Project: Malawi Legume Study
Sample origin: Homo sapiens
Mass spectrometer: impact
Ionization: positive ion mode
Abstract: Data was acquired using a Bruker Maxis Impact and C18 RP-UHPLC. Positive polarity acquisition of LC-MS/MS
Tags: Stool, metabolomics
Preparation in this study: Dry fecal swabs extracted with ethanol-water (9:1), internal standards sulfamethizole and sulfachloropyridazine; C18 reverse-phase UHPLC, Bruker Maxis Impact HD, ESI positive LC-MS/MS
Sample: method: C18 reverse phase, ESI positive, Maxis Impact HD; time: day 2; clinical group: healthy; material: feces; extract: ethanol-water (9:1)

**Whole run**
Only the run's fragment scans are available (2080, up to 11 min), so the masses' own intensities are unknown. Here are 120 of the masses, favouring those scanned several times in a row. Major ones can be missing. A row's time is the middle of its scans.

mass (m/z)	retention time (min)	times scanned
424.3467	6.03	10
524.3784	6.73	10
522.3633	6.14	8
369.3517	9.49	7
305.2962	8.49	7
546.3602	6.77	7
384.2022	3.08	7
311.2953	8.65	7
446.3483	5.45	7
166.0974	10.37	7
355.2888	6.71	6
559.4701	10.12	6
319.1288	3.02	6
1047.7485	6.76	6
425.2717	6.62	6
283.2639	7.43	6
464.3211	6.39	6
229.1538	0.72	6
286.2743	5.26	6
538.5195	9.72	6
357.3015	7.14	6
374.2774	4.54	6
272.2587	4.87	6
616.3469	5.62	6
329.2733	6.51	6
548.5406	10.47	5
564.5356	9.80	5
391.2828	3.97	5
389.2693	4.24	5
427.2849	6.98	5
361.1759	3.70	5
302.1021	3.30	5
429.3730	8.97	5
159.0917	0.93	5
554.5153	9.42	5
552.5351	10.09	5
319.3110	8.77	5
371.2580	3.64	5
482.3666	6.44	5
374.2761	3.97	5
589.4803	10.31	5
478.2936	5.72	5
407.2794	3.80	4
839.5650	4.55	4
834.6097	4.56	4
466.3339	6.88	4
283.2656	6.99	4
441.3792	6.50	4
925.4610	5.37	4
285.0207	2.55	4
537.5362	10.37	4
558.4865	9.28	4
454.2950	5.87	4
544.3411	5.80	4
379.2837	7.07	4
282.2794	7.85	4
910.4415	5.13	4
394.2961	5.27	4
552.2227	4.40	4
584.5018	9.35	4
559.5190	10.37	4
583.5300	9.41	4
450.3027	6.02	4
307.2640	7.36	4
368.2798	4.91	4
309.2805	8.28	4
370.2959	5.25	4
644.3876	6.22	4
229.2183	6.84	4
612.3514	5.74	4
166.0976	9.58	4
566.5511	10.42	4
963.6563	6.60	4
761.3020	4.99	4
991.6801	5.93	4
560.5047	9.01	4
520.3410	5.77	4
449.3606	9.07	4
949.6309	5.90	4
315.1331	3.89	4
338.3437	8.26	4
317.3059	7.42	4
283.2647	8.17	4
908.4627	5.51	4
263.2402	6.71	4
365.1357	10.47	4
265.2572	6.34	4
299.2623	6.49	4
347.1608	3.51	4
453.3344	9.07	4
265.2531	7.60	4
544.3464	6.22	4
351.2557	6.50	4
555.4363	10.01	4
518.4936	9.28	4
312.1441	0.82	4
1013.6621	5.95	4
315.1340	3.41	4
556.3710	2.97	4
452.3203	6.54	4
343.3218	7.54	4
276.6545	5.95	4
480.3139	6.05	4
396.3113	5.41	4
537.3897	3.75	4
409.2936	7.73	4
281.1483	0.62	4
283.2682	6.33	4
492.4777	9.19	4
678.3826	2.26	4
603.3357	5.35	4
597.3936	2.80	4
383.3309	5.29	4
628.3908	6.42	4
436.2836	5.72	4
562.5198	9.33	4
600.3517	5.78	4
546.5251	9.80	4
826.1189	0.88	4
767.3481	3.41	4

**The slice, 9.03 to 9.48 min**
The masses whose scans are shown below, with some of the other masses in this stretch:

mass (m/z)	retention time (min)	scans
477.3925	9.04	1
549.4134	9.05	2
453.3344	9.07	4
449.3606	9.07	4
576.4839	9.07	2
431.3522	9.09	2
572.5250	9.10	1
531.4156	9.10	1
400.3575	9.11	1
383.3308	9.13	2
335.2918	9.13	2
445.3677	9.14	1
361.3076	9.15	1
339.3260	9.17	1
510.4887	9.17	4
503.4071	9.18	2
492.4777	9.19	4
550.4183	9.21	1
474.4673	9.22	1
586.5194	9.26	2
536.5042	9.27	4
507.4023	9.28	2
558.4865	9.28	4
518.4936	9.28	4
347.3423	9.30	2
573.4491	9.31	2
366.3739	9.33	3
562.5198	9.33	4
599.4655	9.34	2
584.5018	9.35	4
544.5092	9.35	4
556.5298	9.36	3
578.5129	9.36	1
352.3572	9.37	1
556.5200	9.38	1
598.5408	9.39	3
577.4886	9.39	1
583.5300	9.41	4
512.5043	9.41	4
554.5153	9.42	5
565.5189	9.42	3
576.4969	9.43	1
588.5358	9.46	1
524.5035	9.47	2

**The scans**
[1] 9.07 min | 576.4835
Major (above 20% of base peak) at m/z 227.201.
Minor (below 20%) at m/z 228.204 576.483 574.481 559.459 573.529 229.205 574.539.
Tentatively CCCCCCCCCCCC(=O)OCCOCCOCCOCCOC(=O)CCCCCCCCCCC or a related isomer (C32H62O7, [M+NH4]+). Estimated probability 0.65.
Assigned peaks:
- 227.201: C14H27O2+
- 576.483: C32H66NO7+ precursor

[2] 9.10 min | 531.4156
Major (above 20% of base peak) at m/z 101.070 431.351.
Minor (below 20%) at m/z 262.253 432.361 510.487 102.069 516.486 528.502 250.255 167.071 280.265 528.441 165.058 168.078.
Ranked ion formulas (unconfirmed): C32H55N2O4+, score 0.10. By mass alone: 101.070 C4H9N2O+.

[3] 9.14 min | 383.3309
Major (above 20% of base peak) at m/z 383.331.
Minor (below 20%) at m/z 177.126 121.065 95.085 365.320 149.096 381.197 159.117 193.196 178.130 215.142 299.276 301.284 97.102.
Tentatively Cholest-4,6-Dien-3-One, CC(C)CCCC(C)C1CCC2C3C=CC4=CC(=O)CCC4(C)C3CCC12C (C27H42O, [M+H]+). Estimated probability 0.62.
Assigned peaks:
- 95.085: C7H11+
- 97.102: C7H13+
- 121.065: C8H9O+
- 149.096: C10H13O+
- 159.117: C12H15+
- 177.126: C12H17O+
- 193.196: C14H25+
- 215.142: C15H19O+
- 299.276: C22H35+ (C5H8O lost)
- 365.320: C27H41+ (H2O lost)
- 383.331: C27H43O+ precursor
Ranked candidates for C27H42O [M+H]+:
- Cholest-4,6-Dien-3-One, CC(C)CCCC(C)C1CCC2C3C=CC4=CC(=O)CCC4(C)C3CCC12C (62%)
- none of these (38%)

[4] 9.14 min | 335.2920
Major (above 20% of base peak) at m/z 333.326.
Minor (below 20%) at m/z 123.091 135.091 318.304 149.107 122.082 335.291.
Ion formula probably C20H40NaO2+. Another ion of the same compound would help confirm this. Much of the strong signal is not assigned to this ion.

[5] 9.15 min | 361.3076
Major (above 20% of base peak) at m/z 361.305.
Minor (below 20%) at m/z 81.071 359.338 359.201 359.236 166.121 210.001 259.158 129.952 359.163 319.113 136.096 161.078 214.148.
Ion formula probably C22H42NaO2+. Another ion of the same compound would help confirm this.

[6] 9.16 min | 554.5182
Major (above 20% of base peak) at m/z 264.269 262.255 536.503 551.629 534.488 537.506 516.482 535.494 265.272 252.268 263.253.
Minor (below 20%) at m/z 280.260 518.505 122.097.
Probably Cer 34:1;O3, C34H67NO4, as [M+H]+. Estimated probability 0.76.
Assigned peaks:
- 122.097: C8H12N+
- 252.268: C17H34N+
- 262.255: C18H32N+
- 264.269: C18H34N+
- 536.503: C34H66NO3+ (H2O lost)

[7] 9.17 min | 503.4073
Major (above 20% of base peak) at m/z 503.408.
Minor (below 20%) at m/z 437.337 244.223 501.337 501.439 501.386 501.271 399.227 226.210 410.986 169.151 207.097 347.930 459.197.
Ion formula C30H56NaO4+; adduct and structure open. Another ion of the same compound would help confirm this.

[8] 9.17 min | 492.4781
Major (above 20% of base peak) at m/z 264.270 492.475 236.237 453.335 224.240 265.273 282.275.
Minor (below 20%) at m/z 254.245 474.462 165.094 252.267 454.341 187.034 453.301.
Ion formula probably C32H62NO2+. Estimated probability 0.81.
Assigned peaks:
- 236.237: C16H30N+
- 252.267: C17H34N+
- 254.245: C16H32NO+
- 264.270: C18H34N+
- 492.475: C32H62NO2+ precursor

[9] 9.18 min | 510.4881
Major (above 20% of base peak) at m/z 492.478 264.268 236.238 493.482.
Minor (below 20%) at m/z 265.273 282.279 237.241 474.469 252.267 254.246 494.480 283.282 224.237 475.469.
Level 3: Cer 32:1;O2 | C32H63NO3 | [M+H]+.
Assigned peaks:
- 224.237: C15H30N+
- 236.238: C16H30N+
- 252.267: C17H34N+
- 254.246: C16H32NO+
- 264.268: C18H34N+
- 282.279: C18H36NO+
- 474.469: C32H60NO+ (2 H2O lost)
- 492.478: C32H62NO2+ (H2O lost)

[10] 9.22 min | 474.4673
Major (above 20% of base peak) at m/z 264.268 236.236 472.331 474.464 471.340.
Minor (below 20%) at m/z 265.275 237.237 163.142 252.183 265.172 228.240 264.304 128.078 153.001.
Comes out with scan 9, and the two masses fit one molecule, C32H63NO3, as [M+H]+ there and [M+H-2H2O]+ here. That would make the ion C32H60NO+.
Assigned peaks:
- 236.236: C16H30N+
- 264.268: C18H34N+
- 474.464: C32H60NO+ precursor

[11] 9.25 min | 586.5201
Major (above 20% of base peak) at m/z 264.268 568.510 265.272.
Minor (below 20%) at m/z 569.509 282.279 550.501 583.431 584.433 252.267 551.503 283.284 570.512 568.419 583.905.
Tentatively the lipid Cer 38:5;O2 (C38H67NO3, [M+H]+). Estimated probability 0.60.
Assigned peaks:
- 252.267: C17H34N+
- 264.268: C18H34N+
- 282.279: C18H36NO+
- 550.501: C38H64NO+ (2 H2O lost)
- 568.510: C38H66NO2+ (H2O lost)

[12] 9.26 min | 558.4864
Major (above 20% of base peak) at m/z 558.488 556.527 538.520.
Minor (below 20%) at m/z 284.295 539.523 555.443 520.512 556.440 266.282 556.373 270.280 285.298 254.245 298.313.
Ion formula C34H65NNaO3+; adduct and structure open. Another ion of the same compound would help confirm this.

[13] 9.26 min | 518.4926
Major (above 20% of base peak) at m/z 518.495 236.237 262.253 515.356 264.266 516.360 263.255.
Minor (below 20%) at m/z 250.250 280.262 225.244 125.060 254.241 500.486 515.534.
Ion formula probably C34H64NO2+. Estimated probability 0.76.
Assigned peaks:
- 125.060: C7H9O2+
- 236.237: C16H30N+
- 262.253: C18H32N+
- 264.266: C18H34N+
- 280.262: C18H34NO+
- 500.486: C34H62NO+ (H2O lost)
- 518.495: C34H64NO2+ precursor

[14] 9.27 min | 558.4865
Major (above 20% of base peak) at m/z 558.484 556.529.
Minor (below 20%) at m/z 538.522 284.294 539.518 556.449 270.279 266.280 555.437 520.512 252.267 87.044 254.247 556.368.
Ion formula C34H65NNaO3+; adduct and structure open. Another ion of the same compound would help confirm this.

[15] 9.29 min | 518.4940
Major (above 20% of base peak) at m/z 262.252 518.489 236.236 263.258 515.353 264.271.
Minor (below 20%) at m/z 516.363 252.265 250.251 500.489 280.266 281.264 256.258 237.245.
Tentatively the lipid Cer 34:2;O2 (C34H65NO3, [M+H-H2O]+). Estimated probability 0.58.
Assigned peaks:
- 236.236: C16H30N+
- 250.251: C17H32N+
- 262.252: C18H32N+
- 264.271: C18H34N+
- 280.266: C18H34NO+
- 518.489: C34H64NO2+ precursor

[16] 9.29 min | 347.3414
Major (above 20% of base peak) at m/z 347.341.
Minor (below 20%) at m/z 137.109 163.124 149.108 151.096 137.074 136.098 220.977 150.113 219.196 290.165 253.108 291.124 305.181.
Ion formula probably C23H43N2+. A better scan would help confirm this. Estimated probability 0.69.
Assigned peaks:
- 137.109: C8H13N2+
- 149.108: C9H13N2+
- 163.124: C10H15N2+
- 347.341: C23H43N2+ precursor

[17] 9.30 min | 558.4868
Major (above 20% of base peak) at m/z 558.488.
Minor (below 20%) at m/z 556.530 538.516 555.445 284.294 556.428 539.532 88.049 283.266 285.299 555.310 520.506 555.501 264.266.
Ion formula C34H65NNaO3+; adduct and structure open. Another ion of the same compound would help confirm this.

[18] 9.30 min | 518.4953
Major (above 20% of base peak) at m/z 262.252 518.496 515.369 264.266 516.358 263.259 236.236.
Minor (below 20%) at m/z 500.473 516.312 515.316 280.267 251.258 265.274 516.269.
Ion formula probably C34H64NO2+. Estimated probability 0.87.
Assigned peaks:
- 236.236: C16H30N+
- 262.252: C18H32N+
- 264.266: C18H34N+
- 518.496: C34H64NO2+ precursor

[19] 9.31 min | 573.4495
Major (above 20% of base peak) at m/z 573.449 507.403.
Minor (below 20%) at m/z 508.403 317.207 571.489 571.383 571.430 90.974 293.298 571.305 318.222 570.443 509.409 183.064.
Ion formula probably C36H61O5+. A better scan would help confirm this. Estimated probability 0.73.
Assigned peaks:
- 183.064: C9H11O4+
- 507.403: C31H55O5+ (C5H6 lost)
- 573.449: C36H61O5+ precursor

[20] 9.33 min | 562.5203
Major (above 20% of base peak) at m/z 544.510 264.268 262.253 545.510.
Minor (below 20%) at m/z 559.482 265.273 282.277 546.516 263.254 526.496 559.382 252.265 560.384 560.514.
Fragments are those of a ceramide. Mass fits Cer 36:3;O2, C36H67NO3, as [M+H]+.
Assigned peaks:
- 262.253: C18H32N+
- 264.268: C18H34N+
- 282.277: C18H36NO+
- 526.496: C36H64NO+ (2 H2O lost)
- 544.510: C36H66NO2+ (H2O lost)

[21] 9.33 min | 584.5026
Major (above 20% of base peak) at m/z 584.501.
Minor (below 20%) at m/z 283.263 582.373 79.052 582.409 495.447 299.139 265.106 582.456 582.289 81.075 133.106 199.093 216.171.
Elutes with scan 20, and together they fit one molecule, C36H67NO3, as [M+H]+ there and [M+Na]+ here. The ion is then C36H67NNaO3+.

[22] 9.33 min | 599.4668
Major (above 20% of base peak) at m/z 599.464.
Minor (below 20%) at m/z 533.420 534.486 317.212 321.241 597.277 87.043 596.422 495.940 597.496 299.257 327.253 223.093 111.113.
Ion formula probably C36H64NaO5+.
Assigned peaks:
- 87.043: C4H7O2+
- 223.093: C10H16NaO4+
- 299.257: C18H35O3+
- 599.464: C36H64NaO5+ precursor

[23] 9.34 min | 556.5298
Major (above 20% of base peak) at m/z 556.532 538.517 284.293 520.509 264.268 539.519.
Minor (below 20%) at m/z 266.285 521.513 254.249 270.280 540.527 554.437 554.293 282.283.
Probably Cer 34:0;O3, C34H69NO4, as [M+H]+. Estimated probability 0.81.
Assigned peaks:
- 254.249: C16H32NO+
- 264.268: C18H34N+
- 266.285: C18H36N+
- 270.280: C17H36NO+
- 284.293: C18H38NO+
- 520.509: C34H66NO2+ (2 H2O lost)
- 538.517: C34H68NO3+ (H2O lost)
- 556.532: C34H70NO4+ precursor

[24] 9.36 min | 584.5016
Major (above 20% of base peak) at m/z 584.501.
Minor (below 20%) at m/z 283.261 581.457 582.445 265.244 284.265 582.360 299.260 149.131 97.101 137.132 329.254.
Comes out with scan 20, and together they fit one molecule, C36H67NO3, as [M+H]+ there and [M+Na]+ here. The ion is then C36H67NNaO3+.

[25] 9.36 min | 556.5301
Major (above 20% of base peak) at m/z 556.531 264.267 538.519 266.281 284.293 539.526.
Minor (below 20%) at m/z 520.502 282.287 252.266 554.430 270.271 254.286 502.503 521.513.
Likely formula C34H69NO4 ([M+H]+, ion C34H70NO4+). Estimated probability 0.78.
Assigned peaks:
- 252.266: C17H34N+
- 254.286: C17H36N+
- 264.267: C18H34N+
- 284.293: C18H38NO+
- 502.503: C34H64NO+ (3 H2O lost)
- 538.519: C34H68NO3+ (H2O lost)
- 556.531: C34H70NO4+ precursor

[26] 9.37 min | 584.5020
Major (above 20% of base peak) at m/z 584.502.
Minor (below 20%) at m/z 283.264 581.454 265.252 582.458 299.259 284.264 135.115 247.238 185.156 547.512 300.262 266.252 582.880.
Appears at about the same time as scan 20, and the two masses fit one molecule, C36H67NO3, as [M+H]+ there and [M+Na]+ here. That would make the ion C36H67NNaO3+.
Assigned peaks:
- 185.156: C11H21O2+
- 283.264: C18H35O2+
- 299.259: C18H35O3+
- 547.512: C36H67O3+ (NNa lost)
- 584.502: C36H67NNaO3+ precursor

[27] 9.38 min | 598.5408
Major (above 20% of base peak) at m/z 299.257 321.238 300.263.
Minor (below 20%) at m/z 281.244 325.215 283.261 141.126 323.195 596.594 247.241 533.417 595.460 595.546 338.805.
Likely formula C36H68O5 ([M+NH4]+, ion C36H72NO5+).

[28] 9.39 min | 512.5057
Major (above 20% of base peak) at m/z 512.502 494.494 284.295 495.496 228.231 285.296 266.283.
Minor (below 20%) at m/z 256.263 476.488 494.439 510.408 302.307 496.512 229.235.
Tentatively the lipid Cer 32:0;O2 (C32H65NO3, [M+H]+). Estimated probability 0.61.
Assigned peaks:
- 228.231: C14H30NO+
- 256.263: C16H34NO+
- 266.283: C18H36N+
- 284.295: C18H38NO+
- 302.307: C18H40NO2+
- 476.488: C32H62NO+ (2 H2O lost)
- 494.494: C32H64NO2+ (H2O lost)
- 512.502: C32H66NO3+ precursor

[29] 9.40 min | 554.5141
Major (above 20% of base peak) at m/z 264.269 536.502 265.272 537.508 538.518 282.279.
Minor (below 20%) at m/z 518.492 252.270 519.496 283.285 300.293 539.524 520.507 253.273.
Tentatively the lipid Cer 34:1;O3 (C34H67NO4, [M+H]+). Estimated probability 0.50.
Assigned peaks:
- 252.270: C17H34N+
- 264.269: C18H34N+
- 282.279: C18H36NO+
- 300.293: C18H38NO2+
- 518.492: C34H64NO2+ (2 H2O lost)
- 536.502: C34H66NO3+ (H2O lost)

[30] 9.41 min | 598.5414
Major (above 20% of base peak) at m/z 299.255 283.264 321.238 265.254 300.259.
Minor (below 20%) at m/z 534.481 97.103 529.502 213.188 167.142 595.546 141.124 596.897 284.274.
Likely formula C36H68O5 ([M+NH4]+, ion C36H72NO5+). Estimated probability 0.78.
Assigned peaks:
- 97.103: C7H13+
- 167.142: C11H19O+
- 265.254: C18H33O+
- 283.264: C18H35O2+
- 299.255: C18H35O3+

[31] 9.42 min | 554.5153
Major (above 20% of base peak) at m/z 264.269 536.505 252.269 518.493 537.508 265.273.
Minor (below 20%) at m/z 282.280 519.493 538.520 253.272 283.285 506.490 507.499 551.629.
Tentatively the lipid Cer 34:1;O3 (C34H67NO4, [M+H]+). Estimated probability 0.51.
Assigned peaks:
- 252.269: C17H34N+
- 264.269: C18H34N+
- 282.280: C18H36NO+
- 518.493: C34H64NO2+ (2 H2O lost)
- 536.505: C34H66NO3+ (H2O lost)

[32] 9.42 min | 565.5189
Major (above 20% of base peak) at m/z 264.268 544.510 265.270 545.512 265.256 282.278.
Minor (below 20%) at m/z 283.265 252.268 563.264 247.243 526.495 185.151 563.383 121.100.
Ion formula probably C36H69O4+. A better scan would help confirm this. Much of the strong signal is not assigned to this ion.

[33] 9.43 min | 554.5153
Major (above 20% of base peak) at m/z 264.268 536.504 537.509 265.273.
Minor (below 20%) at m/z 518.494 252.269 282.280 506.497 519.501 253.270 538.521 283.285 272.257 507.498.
Tentatively the lipid Cer 34:1;O3 (C34H67NO4, [M+H]+). Estimated probability 0.50.
Assigned peaks:
- 252.269: C17H34N+
- 264.268: C18H34N+
- 282.280: C18H36NO+
- 506.497: C33H64NO2+ (CH4O2 lost)
- 518.494: C34H64NO2+ (2 H2O lost)
- 536.504: C34H66NO3+ (H2O lost)

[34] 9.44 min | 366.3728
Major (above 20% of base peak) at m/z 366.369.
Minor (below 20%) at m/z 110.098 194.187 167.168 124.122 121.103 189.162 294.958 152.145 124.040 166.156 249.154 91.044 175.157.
By mass alone: 152.145 C10H18N+, 121.103 C9H13+, 110.098 C7H12N+.

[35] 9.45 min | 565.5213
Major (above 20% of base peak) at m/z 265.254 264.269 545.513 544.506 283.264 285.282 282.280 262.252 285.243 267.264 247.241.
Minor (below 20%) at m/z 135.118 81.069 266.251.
Ion formula probably C36H69O4+. Much of the strong signal is not assigned to this ion.

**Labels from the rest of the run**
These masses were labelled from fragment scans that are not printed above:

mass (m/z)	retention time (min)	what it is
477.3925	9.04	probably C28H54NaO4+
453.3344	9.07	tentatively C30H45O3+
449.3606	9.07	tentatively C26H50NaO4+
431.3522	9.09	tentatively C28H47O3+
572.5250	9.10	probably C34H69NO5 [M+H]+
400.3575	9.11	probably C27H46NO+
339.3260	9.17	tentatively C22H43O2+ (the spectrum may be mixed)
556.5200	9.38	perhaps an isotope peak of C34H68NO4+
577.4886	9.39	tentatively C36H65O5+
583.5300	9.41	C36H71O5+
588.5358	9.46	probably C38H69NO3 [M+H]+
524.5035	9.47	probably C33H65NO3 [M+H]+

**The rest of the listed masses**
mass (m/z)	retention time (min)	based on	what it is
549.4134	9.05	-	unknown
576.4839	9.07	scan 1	tentatively CCCCCCCCCCCC(=O)OCCOCCOCCOCCOC(=O)CCCCCCCCCCC or an isomer, C32H62O7 [M+NH4]+, usually a lab contaminant
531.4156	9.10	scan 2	unknown
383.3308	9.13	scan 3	tentatively Cholest-4,6-Dien-3-One, C27H42O [M+H]+
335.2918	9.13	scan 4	tentatively C20H40NaO2+ (the spectrum may be mixed)
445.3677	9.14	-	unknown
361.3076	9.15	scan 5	tentatively C22H42NaO2+
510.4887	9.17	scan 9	Cer 32:1;O2, C32H63NO3 [M+H]+
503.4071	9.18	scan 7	probably C30H56NaO4+
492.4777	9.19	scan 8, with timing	probably [M+H-H2O]+ of the molecule that gives 510.4887 (Cer 32:1;O2)
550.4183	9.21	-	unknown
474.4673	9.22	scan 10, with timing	probably [M+H-2H2O]+ of the molecule that gives 510.4887 (Cer 32:1;O2)
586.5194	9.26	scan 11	tentatively Cer 38:5;O2, C38H67NO3 [M+H]+
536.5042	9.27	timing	probably [M+H]+ of the molecule that gives 518.4936 (tentatively Cer 34:2;O2)
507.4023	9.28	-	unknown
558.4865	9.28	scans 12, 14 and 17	probably C34H65NNaO3+
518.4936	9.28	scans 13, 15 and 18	tentatively Cer 34:2;O2, C34H65NO3 [M+H-H2O]+
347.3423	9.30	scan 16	tentatively C23H43N2+
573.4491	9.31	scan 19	tentatively C36H61O5+
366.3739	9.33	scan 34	unknown
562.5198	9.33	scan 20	Cer 36:3;O2, C36H67NO3 [M+H]+
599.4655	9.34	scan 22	tentatively C36H64NaO5+
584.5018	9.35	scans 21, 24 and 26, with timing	probably [M+Na]+ of the molecule that gives 562.5198 (Cer 36:3;O2)
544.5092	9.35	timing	probably [M+H-H2O]+ of the molecule that gives 562.5198 (Cer 36:3;O2)
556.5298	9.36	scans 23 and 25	likely Cer 34:0;O3, C34H69NO4 [M+H]+
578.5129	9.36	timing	probably [M+Na]+ of the molecule that gives 556.5298 (likely Cer 34:0;O3)
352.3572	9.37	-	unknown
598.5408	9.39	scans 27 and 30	probably C36H68O5 [M+NH4]+
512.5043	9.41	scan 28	tentatively Cer 32:0;O2, C32H65NO3 [M+H]+
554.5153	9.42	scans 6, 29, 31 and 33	likely Cer 34:1;O3, C34H67NO4 [M+H]+
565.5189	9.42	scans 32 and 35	tentatively C36H69O4+ (the spectrum may be mixed)
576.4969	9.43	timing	probably [M+Na]+ of the molecule that gives 554.5153 (likely Cer 34:1;O3)

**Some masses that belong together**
- At 9.17 min, 3 masses probably come from one molecule, Cer 32:1;O2 (C32H63NO3): 510.4887 [M+H]+, 492.4777 [M+H-H2O]+ and 474.4673 [M+H-2H2O]+.
- At 9.28 min, 2 masses probably come from one molecule, tentatively Cer 34:2;O2 (C34H65NO3): 518.4936 [M+H-H2O]+ and 536.5042 [M+H]+.
- At 9.33 min, 3 masses probably come from one molecule, Cer 36:3;O2 (C36H67NO3): 562.5198 [M+H]+, 584.5018 [M+Na]+ and 544.5092 [M+H-H2O]+.
- At 9.36 min, 2 masses probably come from one molecule, likely Cer 34:0;O3 (C34H69NO4): 556.5298 [M+H]+ and 578.5129 [M+Na]+.
- At 9.42 min, 2 masses probably come from one molecule, likely Cer 34:1;O3 (C34H67NO4): 554.5153 [M+H]+ and 576.4969 [M+Na]+.